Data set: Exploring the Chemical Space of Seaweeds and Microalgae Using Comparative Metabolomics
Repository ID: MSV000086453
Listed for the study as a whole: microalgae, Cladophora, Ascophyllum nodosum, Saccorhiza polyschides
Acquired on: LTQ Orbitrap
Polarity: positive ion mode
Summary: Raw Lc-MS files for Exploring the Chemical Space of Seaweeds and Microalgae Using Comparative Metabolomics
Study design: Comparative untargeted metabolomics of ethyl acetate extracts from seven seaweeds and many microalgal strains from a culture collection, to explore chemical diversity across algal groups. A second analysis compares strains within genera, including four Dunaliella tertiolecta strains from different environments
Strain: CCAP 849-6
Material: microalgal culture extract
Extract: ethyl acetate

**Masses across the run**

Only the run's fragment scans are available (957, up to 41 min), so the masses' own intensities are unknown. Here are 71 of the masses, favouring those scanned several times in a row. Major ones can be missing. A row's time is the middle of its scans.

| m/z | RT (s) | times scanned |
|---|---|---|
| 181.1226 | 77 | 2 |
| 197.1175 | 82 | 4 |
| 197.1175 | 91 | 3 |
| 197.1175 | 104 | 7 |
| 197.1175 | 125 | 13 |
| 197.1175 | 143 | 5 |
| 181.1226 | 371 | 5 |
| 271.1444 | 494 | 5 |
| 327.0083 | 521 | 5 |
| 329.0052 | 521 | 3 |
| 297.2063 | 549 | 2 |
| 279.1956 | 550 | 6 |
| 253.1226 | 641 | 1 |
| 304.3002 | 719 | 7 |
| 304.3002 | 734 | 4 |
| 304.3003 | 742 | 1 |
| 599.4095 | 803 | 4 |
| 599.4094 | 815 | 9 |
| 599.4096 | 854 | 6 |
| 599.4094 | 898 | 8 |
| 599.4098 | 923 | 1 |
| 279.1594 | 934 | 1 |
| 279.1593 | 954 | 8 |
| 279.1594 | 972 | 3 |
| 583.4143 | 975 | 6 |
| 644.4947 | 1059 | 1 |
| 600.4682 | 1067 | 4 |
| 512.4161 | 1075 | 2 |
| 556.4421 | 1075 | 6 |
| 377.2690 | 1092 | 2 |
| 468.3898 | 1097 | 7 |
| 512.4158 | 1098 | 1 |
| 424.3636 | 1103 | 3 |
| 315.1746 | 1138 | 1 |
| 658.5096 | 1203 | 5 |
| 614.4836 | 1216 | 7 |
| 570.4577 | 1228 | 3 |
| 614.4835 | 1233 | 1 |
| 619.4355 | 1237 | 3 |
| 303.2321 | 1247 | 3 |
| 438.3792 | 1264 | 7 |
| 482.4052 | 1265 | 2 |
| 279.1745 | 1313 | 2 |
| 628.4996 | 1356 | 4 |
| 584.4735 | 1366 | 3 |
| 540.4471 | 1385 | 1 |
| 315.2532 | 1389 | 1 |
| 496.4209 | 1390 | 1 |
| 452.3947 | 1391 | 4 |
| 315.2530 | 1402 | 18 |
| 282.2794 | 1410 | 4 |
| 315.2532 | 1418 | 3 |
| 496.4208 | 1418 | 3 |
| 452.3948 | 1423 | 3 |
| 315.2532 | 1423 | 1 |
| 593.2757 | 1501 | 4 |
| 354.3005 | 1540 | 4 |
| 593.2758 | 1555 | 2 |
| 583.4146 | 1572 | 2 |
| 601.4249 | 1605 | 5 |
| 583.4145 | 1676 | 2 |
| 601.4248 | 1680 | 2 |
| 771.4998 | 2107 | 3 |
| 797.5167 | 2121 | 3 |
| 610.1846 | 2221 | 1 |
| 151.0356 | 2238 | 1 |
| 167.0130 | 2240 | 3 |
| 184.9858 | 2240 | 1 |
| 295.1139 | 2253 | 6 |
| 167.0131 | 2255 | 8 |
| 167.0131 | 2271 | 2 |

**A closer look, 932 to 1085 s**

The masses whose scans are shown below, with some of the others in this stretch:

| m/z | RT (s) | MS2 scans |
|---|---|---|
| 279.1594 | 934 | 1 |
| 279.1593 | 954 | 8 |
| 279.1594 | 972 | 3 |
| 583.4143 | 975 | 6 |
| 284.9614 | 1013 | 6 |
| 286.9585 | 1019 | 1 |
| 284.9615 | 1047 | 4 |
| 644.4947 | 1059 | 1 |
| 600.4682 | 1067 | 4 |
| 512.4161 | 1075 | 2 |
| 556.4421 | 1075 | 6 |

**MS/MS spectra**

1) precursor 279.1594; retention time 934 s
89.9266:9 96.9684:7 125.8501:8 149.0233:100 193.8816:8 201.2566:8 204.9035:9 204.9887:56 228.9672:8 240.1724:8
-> C16H23O4+; most likely C16H22O4 as [M+H]+. No structure assigned. Likely class: Benzene and substituted derivatives.
Structure candidates for C16H22O4 [M+H]+, most likely first:
Diisobutyl phthalate, CC(C)COC(=O)c1ccccc1C(=O)OCC(C)C (0.09)
Octyl hydrogen phthalate, CCCCCCCCOC(=O)c1ccccc1C(=O)O (0.03)
not listed (0.88)
Peak formulas, by exact mass:
149.0233: C8H5O3+

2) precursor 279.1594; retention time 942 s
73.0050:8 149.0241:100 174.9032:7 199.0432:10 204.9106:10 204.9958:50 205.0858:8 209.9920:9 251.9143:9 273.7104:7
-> Tentatively Dibutyl phthalate, CCCCOC(=O)c1ccccc1C(=O)OCCCC or a related isomer (C16H22O4, [M+H]+). Likely class: Benzene and substituted derivatives.
Structure candidates for C16H22O4 [M+H]+, most likely first:
Dibutyl phthalate, CCCCOC(=O)c1ccccc1C(=O)OCCCC (0.43)
Butyl isobutyl phthalate, CCCCOC(=O)c1ccccc1C(=O)OCC(C)C (0.05)
Diisobutyl phthalate, CC(C)COC(=O)c1ccccc1C(=O)OCC(C)C (0.04)
not listed (0.48)
Peak formulas, by exact mass:
149.0241: C8H5O3+
205.0858: C12H13O3+ loss of C4H10O

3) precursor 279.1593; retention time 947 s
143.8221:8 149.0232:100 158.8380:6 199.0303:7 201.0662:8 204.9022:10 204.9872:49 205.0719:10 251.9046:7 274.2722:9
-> Tentatively Dibutyl phthalate, CCCCOC(=O)c1ccccc1C(=O)OCCCC or a related isomer (C16H22O4, [M+H]+). Likely class: Benzene and substituted derivatives.
Structure candidates for C16H22O4 [M+H]+, most likely first:
Dibutyl phthalate, CCCCOC(=O)c1ccccc1C(=O)OCCCC (0.34)
Butyl isobutyl phthalate, CCCCOC(=O)c1ccccc1C(=O)OCC(C)C (0.06)
Diisobutyl phthalate, CC(C)COC(=O)c1ccccc1C(=O)OCC(C)C (0.05)
not listed (0.55)
Peak formulas, by exact mass:
149.0232: C8H5O3+

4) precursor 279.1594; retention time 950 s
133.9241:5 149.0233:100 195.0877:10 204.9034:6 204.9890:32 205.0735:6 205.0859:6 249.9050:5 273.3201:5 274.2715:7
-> Tentatively Dibutyl phthalate, CCCCOC(=O)c1ccccc1C(=O)OCCCC or a related isomer (C16H22O4, [M+H]+). Likely class: Benzene and substituted derivatives.
Structure candidates for C16H22O4 [M+H]+, most likely first:
Dibutyl phthalate, CCCCOC(=O)c1ccccc1C(=O)OCCCC (0.34)
Butyl isobutyl phthalate, CCCCOC(=O)c1ccccc1C(=O)OCC(C)C (0.06)
Diisobutyl phthalate, CC(C)COC(=O)c1ccccc1C(=O)OCC(C)C (0.03)
not listed (0.57)
Peak formulas, by exact mass:
149.0233: C8H5O3+
205.0859: C12H13O3+ loss of C4H10O

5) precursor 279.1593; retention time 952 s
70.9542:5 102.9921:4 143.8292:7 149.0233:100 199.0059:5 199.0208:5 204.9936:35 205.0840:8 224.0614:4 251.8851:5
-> Tentatively Dibutyl phthalate, CCCCOC(=O)c1ccccc1C(=O)OCCCC or a related isomer (C16H22O4, [M+H]+). Likely class: Benzene and substituted derivatives.
Structure candidates for C16H22O4 [M+H]+, most likely first:
Dibutyl phthalate, CCCCOC(=O)c1ccccc1C(=O)OCCCC (0.43)
Butyl isobutyl phthalate, CCCCOC(=O)c1ccccc1C(=O)OCC(C)C (0.06)
Diisobutyl phthalate, CC(C)COC(=O)c1ccccc1C(=O)OCC(C)C (0.04)
not listed (0.47)
Peak formulas, by exact mass:
149.0233: C8H5O3+

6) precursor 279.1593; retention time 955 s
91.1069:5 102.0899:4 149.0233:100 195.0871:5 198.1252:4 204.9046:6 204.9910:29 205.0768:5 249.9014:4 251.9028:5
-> C16H23O4+; most likely C16H22O4 as [M+H]+. No structure assigned. Likely class: Benzene and substituted derivatives.
Peak formulas, by exact mass:
149.0233: C8H5O3+

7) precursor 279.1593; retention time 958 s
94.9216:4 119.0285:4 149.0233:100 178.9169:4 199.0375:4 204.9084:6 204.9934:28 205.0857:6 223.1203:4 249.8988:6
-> Tentatively Dibutyl phthalate, CCCCOC(=O)c1ccccc1C(=O)OCCCC or a related isomer (C16H22O4, [M+H]+). Likely class: Benzene and substituted derivatives.
Structure candidates for C16H22O4 [M+H]+, most likely first:
Dibutyl phthalate, CCCCOC(=O)c1ccccc1C(=O)OCCCC (0.34)
Butyl isobutyl phthalate, CCCCOC(=O)c1ccccc1C(=O)OCC(C)C (0.07)
Diisobutyl phthalate, CC(C)COC(=O)c1ccccc1C(=O)OCC(C)C (0.03)
not listed (0.56)
Peak formulas, by exact mass:
149.0233: C8H5O3+
205.0857: C12H13O3+ loss of C4H10O

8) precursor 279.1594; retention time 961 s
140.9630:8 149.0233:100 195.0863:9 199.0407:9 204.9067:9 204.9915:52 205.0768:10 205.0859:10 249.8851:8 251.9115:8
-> Tentatively Dibutyl phthalate, CCCCOC(=O)c1ccccc1C(=O)OCCCC or a related isomer (C16H22O4, [M+H]+). Likely class: Benzene and substituted derivatives.
Structure candidates for C16H22O4 [M+H]+, most likely first:
Dibutyl phthalate, CCCCOC(=O)c1ccccc1C(=O)OCCCC (0.43)
Butyl isobutyl phthalate, CCCCOC(=O)c1ccccc1C(=O)OCC(C)C (0.05)
Diisobutyl phthalate, CC(C)COC(=O)c1ccccc1C(=O)OCC(C)C (0.04)
not listed (0.48)
Peak formulas, by exact mass:
149.0233: C8H5O3+
205.0859: C12H13O3+ loss of C4H10O

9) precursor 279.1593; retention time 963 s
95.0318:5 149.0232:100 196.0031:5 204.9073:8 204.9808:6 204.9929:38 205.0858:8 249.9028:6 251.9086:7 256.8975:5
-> Tentatively Dibutyl phthalate, CCCCOC(=O)c1ccccc1C(=O)OCCCC or a related isomer (C16H22O4, [M+H]+). Likely class: Benzene and substituted derivatives.
Structure candidates for C16H22O4 [M+H]+, most likely first:
Dibutyl phthalate, CCCCOC(=O)c1ccccc1C(=O)OCCCC (0.35)
Butyl isobutyl phthalate, CCCCOC(=O)c1ccccc1C(=O)OCC(C)C (0.07)
Diisobutyl phthalate, CC(C)COC(=O)c1ccccc1C(=O)OCC(C)C (0.03)
not listed (0.55)
Peak formulas, by exact mass:
149.0232: C8H5O3+
205.0858: C12H13O3+ loss of C4H10O

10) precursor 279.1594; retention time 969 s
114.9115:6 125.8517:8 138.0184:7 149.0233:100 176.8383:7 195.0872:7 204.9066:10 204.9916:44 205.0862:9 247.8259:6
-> Tentatively Dibutyl phthalate, CCCCOC(=O)c1ccccc1C(=O)OCCCC or a related isomer (C16H22O4, [M+H]+). Likely class: Benzene and substituted derivatives.
Structure candidates for C16H22O4 [M+H]+, most likely first:
Dibutyl phthalate, CCCCOC(=O)c1ccccc1C(=O)OCCCC (0.34)
Butyl isobutyl phthalate, CCCCOC(=O)c1ccccc1C(=O)OCC(C)C (0.06)
Diisobutyl phthalate, CC(C)COC(=O)c1ccccc1C(=O)OCC(C)C (0.04)
not listed (0.56)
Peak formulas, by exact mass:
149.0233: C8H5O3+
205.0862: C12H13O3+ loss of C4H10O

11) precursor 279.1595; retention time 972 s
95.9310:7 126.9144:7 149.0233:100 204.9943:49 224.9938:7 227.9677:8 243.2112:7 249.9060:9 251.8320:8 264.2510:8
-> C16H23O4+; most likely C16H22O4 as [M+H]+. No structure assigned. Likely class: Benzene and substituted derivatives.
Structure candidates for C16H22O4 [M+H]+, most likely first:
Diisobutyl phthalate, CC(C)COC(=O)c1ccccc1C(=O)OCC(C)C (0.07)
Octyl hydrogen phthalate, CCCCCCCCOC(=O)c1ccccc1C(=O)O (0.03)
not listed (0.90)
Peak formulas, by exact mass:
149.0233: C8H5O3+

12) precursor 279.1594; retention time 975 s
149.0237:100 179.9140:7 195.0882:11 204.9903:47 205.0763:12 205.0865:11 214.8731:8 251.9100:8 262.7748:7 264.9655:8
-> Tentatively Dibutyl phthalate, CCCCOC(=O)c1ccccc1C(=O)OCCCC or a related isomer (C16H22O4, [M+H]+). Likely class: Benzene and substituted derivatives.
Structure candidates for C16H22O4 [M+H]+, most likely first:
Dibutyl phthalate, CCCCOC(=O)c1ccccc1C(=O)OCCCC (0.43)
Butyl isobutyl phthalate, CCCCOC(=O)c1ccccc1C(=O)OCC(C)C (0.04)
Diisobutyl phthalate, CC(C)COC(=O)c1ccccc1C(=O)OCC(C)C (0.03)
not listed (0.50)
Peak formulas, by exact mass:
149.0237: C8H5O3+
205.0865: C12H13O3+ loss of C4H10O

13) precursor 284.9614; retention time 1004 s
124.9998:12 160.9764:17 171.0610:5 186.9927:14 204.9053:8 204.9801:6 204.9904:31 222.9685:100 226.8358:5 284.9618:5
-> Likely Tris(2-chloroethyl) phosphate, O=P(OCCCl)(OCCCl)OCCCl (C6H12Cl3O4P, [M+H]+). Likely class: Organic phosphoric acids and derivatives. This scan alone may not settle the call.
Structure candidates for C6H12Cl3O4P [M+H]+, most likely first:
Tris(2-chloroethyl) phosphate, O=P(OCCCl)(OCCCl)OCCCl (0.87)
not listed (0.13)

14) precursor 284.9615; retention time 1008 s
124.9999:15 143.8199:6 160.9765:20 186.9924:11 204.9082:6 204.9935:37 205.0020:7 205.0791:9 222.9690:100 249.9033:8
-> The ion is C6H13Cl3O4P+. This scan alone may not settle the call.

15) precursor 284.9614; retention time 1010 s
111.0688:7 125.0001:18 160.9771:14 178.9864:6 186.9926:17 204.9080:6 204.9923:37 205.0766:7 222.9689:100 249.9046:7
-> The ion is C6H13Cl3O4P+. This scan alone may not settle the call.

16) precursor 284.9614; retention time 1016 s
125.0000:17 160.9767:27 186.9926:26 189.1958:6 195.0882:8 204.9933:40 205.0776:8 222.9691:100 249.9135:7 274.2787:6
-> The ion is C6H13Cl3O4P+. This scan alone may not settle the call.

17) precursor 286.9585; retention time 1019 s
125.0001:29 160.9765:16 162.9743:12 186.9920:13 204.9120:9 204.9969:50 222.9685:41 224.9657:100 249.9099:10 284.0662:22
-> Ion formula probably C6H13Cl3O4P+. What was isolated is the M+2 isotope of that ion.

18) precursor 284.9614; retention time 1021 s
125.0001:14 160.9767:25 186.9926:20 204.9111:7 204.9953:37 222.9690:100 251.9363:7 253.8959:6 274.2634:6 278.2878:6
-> The ion is C6H13Cl3O4P+.

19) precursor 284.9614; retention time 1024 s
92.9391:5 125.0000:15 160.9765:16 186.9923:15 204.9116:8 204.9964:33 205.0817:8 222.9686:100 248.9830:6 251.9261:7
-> [M+H]+ of C6H12Cl3O4P; probably Tris(2-chloroethyl) phosphate, O=P(OCCCl)(OCCCl)OCCCl or a near isomer. Likely class: Organic phosphoric acids and derivatives.
Structure candidates for C6H12Cl3O4P [M+H]+, most likely first:
Tris(2-chloroethyl) phosphate, O=P(OCCCl)(OCCCl)OCCCl (0.45)
not listed (0.55)

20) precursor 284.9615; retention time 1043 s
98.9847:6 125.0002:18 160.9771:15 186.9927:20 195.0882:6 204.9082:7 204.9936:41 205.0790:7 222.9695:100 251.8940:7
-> The ion is C6H13Cl3O4P+.

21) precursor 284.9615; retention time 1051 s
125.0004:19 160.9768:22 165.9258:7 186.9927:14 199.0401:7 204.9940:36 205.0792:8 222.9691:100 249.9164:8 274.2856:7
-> The ion is C6H13Cl3O4P+. This scan alone may not settle the call.

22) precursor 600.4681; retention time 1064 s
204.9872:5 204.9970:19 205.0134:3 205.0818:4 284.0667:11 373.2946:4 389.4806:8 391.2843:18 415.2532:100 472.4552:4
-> [M+NH4]+ of C30H62O10; probably Polidocanol, CCCCCCCCCCCCOCCOCCOCCOCCOCCOCCOCCOCCOCCO or a near isomer.
Structure candidates for C30H62O10 [M+NH4]+, most likely first:
Polidocanol, CCCCCCCCCCCCOCCOCCOCCOCCOCCOCCOCCOCCOCCO (0.34)
not listed (0.66)
Peak formulas, by exact mass:
415.2532: C18H39O10+

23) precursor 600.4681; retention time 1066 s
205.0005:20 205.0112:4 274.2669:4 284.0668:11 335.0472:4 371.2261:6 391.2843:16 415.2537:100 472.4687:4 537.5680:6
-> Tentatively Polidocanol, CCCCCCCCCCCCOCCOCCOCCOCCOCCOCCOCCOCCOCCO or a related isomer (C30H62O10, [M+NH4]+).
Structure candidates for C30H62O10 [M+NH4]+, most likely first:
Polidocanol, CCCCCCCCCCCCOCCOCCOCCOCCOCCOCCOCCOCCOCCO (0.43)
not listed (0.57)
Peak formulas, by exact mass:
415.2537: C18H39O10+

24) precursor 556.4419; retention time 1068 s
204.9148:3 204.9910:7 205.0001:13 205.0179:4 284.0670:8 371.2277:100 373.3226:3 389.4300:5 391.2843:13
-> Ion formula probably C28H62NO9+.
Structure candidates for C28H58O9 [M+NH4]+, most likely first:
Octaethylene glycol monododecyl ether, CCCCCCCCCCCCOCCOCCOCCOCCOCCOCCOCCOCCO (0.38)
not listed (0.62)
Peak formulas, by exact mass:
371.2277: C16H35O9+

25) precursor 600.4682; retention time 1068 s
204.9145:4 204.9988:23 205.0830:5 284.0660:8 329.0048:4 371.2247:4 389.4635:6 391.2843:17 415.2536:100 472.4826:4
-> Tentatively Polidocanol, CCCCCCCCCCCCOCCOCCOCCOCCOCCOCCOCCOCCOCCO or a related isomer (C30H62O10, [M+NH4]+).
Structure candidates for C30H62O10 [M+NH4]+, most likely first:
Polidocanol, CCCCCCCCCCCCOCCOCCOCCOCCOCCOCCOCCOCCOCCO (0.43)
not listed (0.57)
Peak formulas, by exact mass:
415.2536: C18H39O10+

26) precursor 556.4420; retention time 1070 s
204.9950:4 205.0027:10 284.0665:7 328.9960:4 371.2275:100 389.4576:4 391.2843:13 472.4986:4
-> C28H62NO9+; most likely C28H58O9 as [M+NH4]+. No structure assigned.
Structure candidates for C28H58O9 [M+NH4]+, most likely first:
Octaethylene glycol monododecyl ether, CCCCCCCCCCCCOCCOCCOCCOCCOCCOCCOCCOCCO (0.49)
not listed (0.51)
Peak formulas, by exact mass:
371.2275: C16H35O9+

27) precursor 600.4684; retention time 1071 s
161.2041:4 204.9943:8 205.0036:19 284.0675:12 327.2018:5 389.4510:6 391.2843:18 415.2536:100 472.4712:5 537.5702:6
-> Tentatively Polidocanol, CCCCCCCCCCCCOCCOCCOCCOCCOCCOCCOCCOCCOCCO or a related isomer (C30H62O10, [M+NH4]+).
Peak formulas, by exact mass:
327.2018: C14H31O8+
415.2536: C18H39O10+

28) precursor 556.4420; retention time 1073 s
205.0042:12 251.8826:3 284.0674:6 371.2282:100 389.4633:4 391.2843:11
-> C28H62NO9+; most likely C28H58O9 as [M+NH4]+. No structure assigned. Likely class: Organooxygen compounds.
Structure candidates for C28H58O9 [M+NH4]+, most likely first:
Octaethylene glycol monododecyl ether, CCCCCCCCCCCCOCCOCCOCCOCCOCCOCCOCCOCCO (0.49)
not listed (0.51)
Peak formulas, by exact mass:
371.2282: C16H35O9+

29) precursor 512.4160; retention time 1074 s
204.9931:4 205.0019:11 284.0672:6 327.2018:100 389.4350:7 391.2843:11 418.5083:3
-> Ion formula probably C26H58NO8+.
Structure candidates for C26H54O8 [M+NH4]+, most likely first:
Dodecylheptaglycol, CCCCCCCCCCCCOCCOCCOCCOCCOCCOCCOCCO (0.37)
not listed (0.63)
Peak formulas, by exact mass:
327.2018: C14H31O8+

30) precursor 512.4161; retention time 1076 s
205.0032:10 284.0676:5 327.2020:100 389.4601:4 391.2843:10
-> C26H58NO8+; most likely C26H54O8 as [M+NH4]+. No structure assigned.
Structure candidates for C26H54O8 [M+NH4]+, most likely first:
Dodecylheptaglycol, CCCCCCCCCCCCOCCOCCOCCOCCOCCOCCOCCO (0.48)
CCCCCCCC(CCCC)OCCOCCOCCOCCOCCOCCOCCO (0.03)
not listed (0.49)
Peak formulas, by exact mass:
327.2020: C14H31O8+

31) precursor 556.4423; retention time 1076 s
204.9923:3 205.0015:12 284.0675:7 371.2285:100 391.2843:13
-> C28H62NO9+; most likely C28H58O9 as [M+NH4]+. No structure assigned. Likely class: Organooxygen compounds.
Structure candidates for C28H58O9 [M+NH4]+, most likely first:
Octaethylene glycol monododecyl ether, CCCCCCCCCCCCOCCOCCOCCOCCOCCOCCOCCOCCO (0.49)
CC(C)CC(C)CC(CC(C)C)OCCOCCOCCOCCOCCOCCOCCOCCO (0.05)
not listed (0.46)
Peak formulas, by exact mass:
371.2285: C16H35O9+

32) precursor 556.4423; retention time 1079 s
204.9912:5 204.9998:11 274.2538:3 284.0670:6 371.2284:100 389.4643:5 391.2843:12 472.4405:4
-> C28H62NO9+; most likely C28H58O9 as [M+NH4]+. No structure assigned. Likely class: Organooxygen compounds.
Structure candidates for C28H58O9 [M+NH4]+, most likely first:
Octaethylene glycol monododecyl ether, CCCCCCCCCCCCOCCOCCOCCOCCOCCOCCOCCOCCO (0.49)
not listed (0.51)
Peak formulas, by exact mass:
371.2284: C16H35O9+

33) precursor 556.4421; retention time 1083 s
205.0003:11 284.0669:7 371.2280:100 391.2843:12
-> C28H62NO9+; most likely C28H58O9 as [M+NH4]+. No structure assigned. Likely class: Organooxygen compounds.
Structure candidates for C28H58O9 [M+NH4]+, most likely first:
Octaethylene glycol monododecyl ether, CCCCCCCCCCCCOCCOCCOCCOCCOCCOCCOCCOCCO (0.49)
CC(C)CC(C)CC(CC(C)C)OCCOCCOCCOCCOCCOCCOCCOCCO (0.03)
not listed (0.48)
Peak formulas, by exact mass:
371.2280: C16H35O9+

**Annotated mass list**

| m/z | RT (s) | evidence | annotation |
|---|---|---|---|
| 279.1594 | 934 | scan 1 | probably C16H22O4 [M+H]+ |
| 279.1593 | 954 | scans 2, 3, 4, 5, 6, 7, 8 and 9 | tentatively Dibutyl phthalate or an isomer, C16H22O4 [M+H]+, usually a lab contaminant |
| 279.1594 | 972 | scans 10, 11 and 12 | tentatively Dibutyl phthalate or an isomer, C16H22O4 [M+H]+, usually a lab contaminant |
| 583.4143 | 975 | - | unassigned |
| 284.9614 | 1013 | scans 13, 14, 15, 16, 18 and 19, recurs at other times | likely Tris(2-chloroethyl) phosphate, C6H12Cl3O4P [M+H]+, usually a lab contaminant (perhaps background, or a peak's tail) |
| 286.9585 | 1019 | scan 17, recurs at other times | perhaps an isotope peak of C6H13Cl3O4P+ (perhaps background, or a peak's tail) |
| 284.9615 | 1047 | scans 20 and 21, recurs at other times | probably C6H13Cl3O4P+ (perhaps background, or a peak's tail) |
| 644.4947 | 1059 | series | likely a PEG-type polymer or detergent, one of a series 44.026 Da apart in neutral mass |
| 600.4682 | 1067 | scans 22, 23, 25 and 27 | likely Polidocanol or an isomer, C30H62O10 [M+NH4]+, usually a lab contaminant |
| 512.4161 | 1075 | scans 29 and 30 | probably C26H54O8 [M+NH4]+, in a PEG-type series, so probably a contaminant |
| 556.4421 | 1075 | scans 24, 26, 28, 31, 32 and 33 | probably C28H58O9 [M+NH4]+, in a PEG-type series, so probably a contaminant |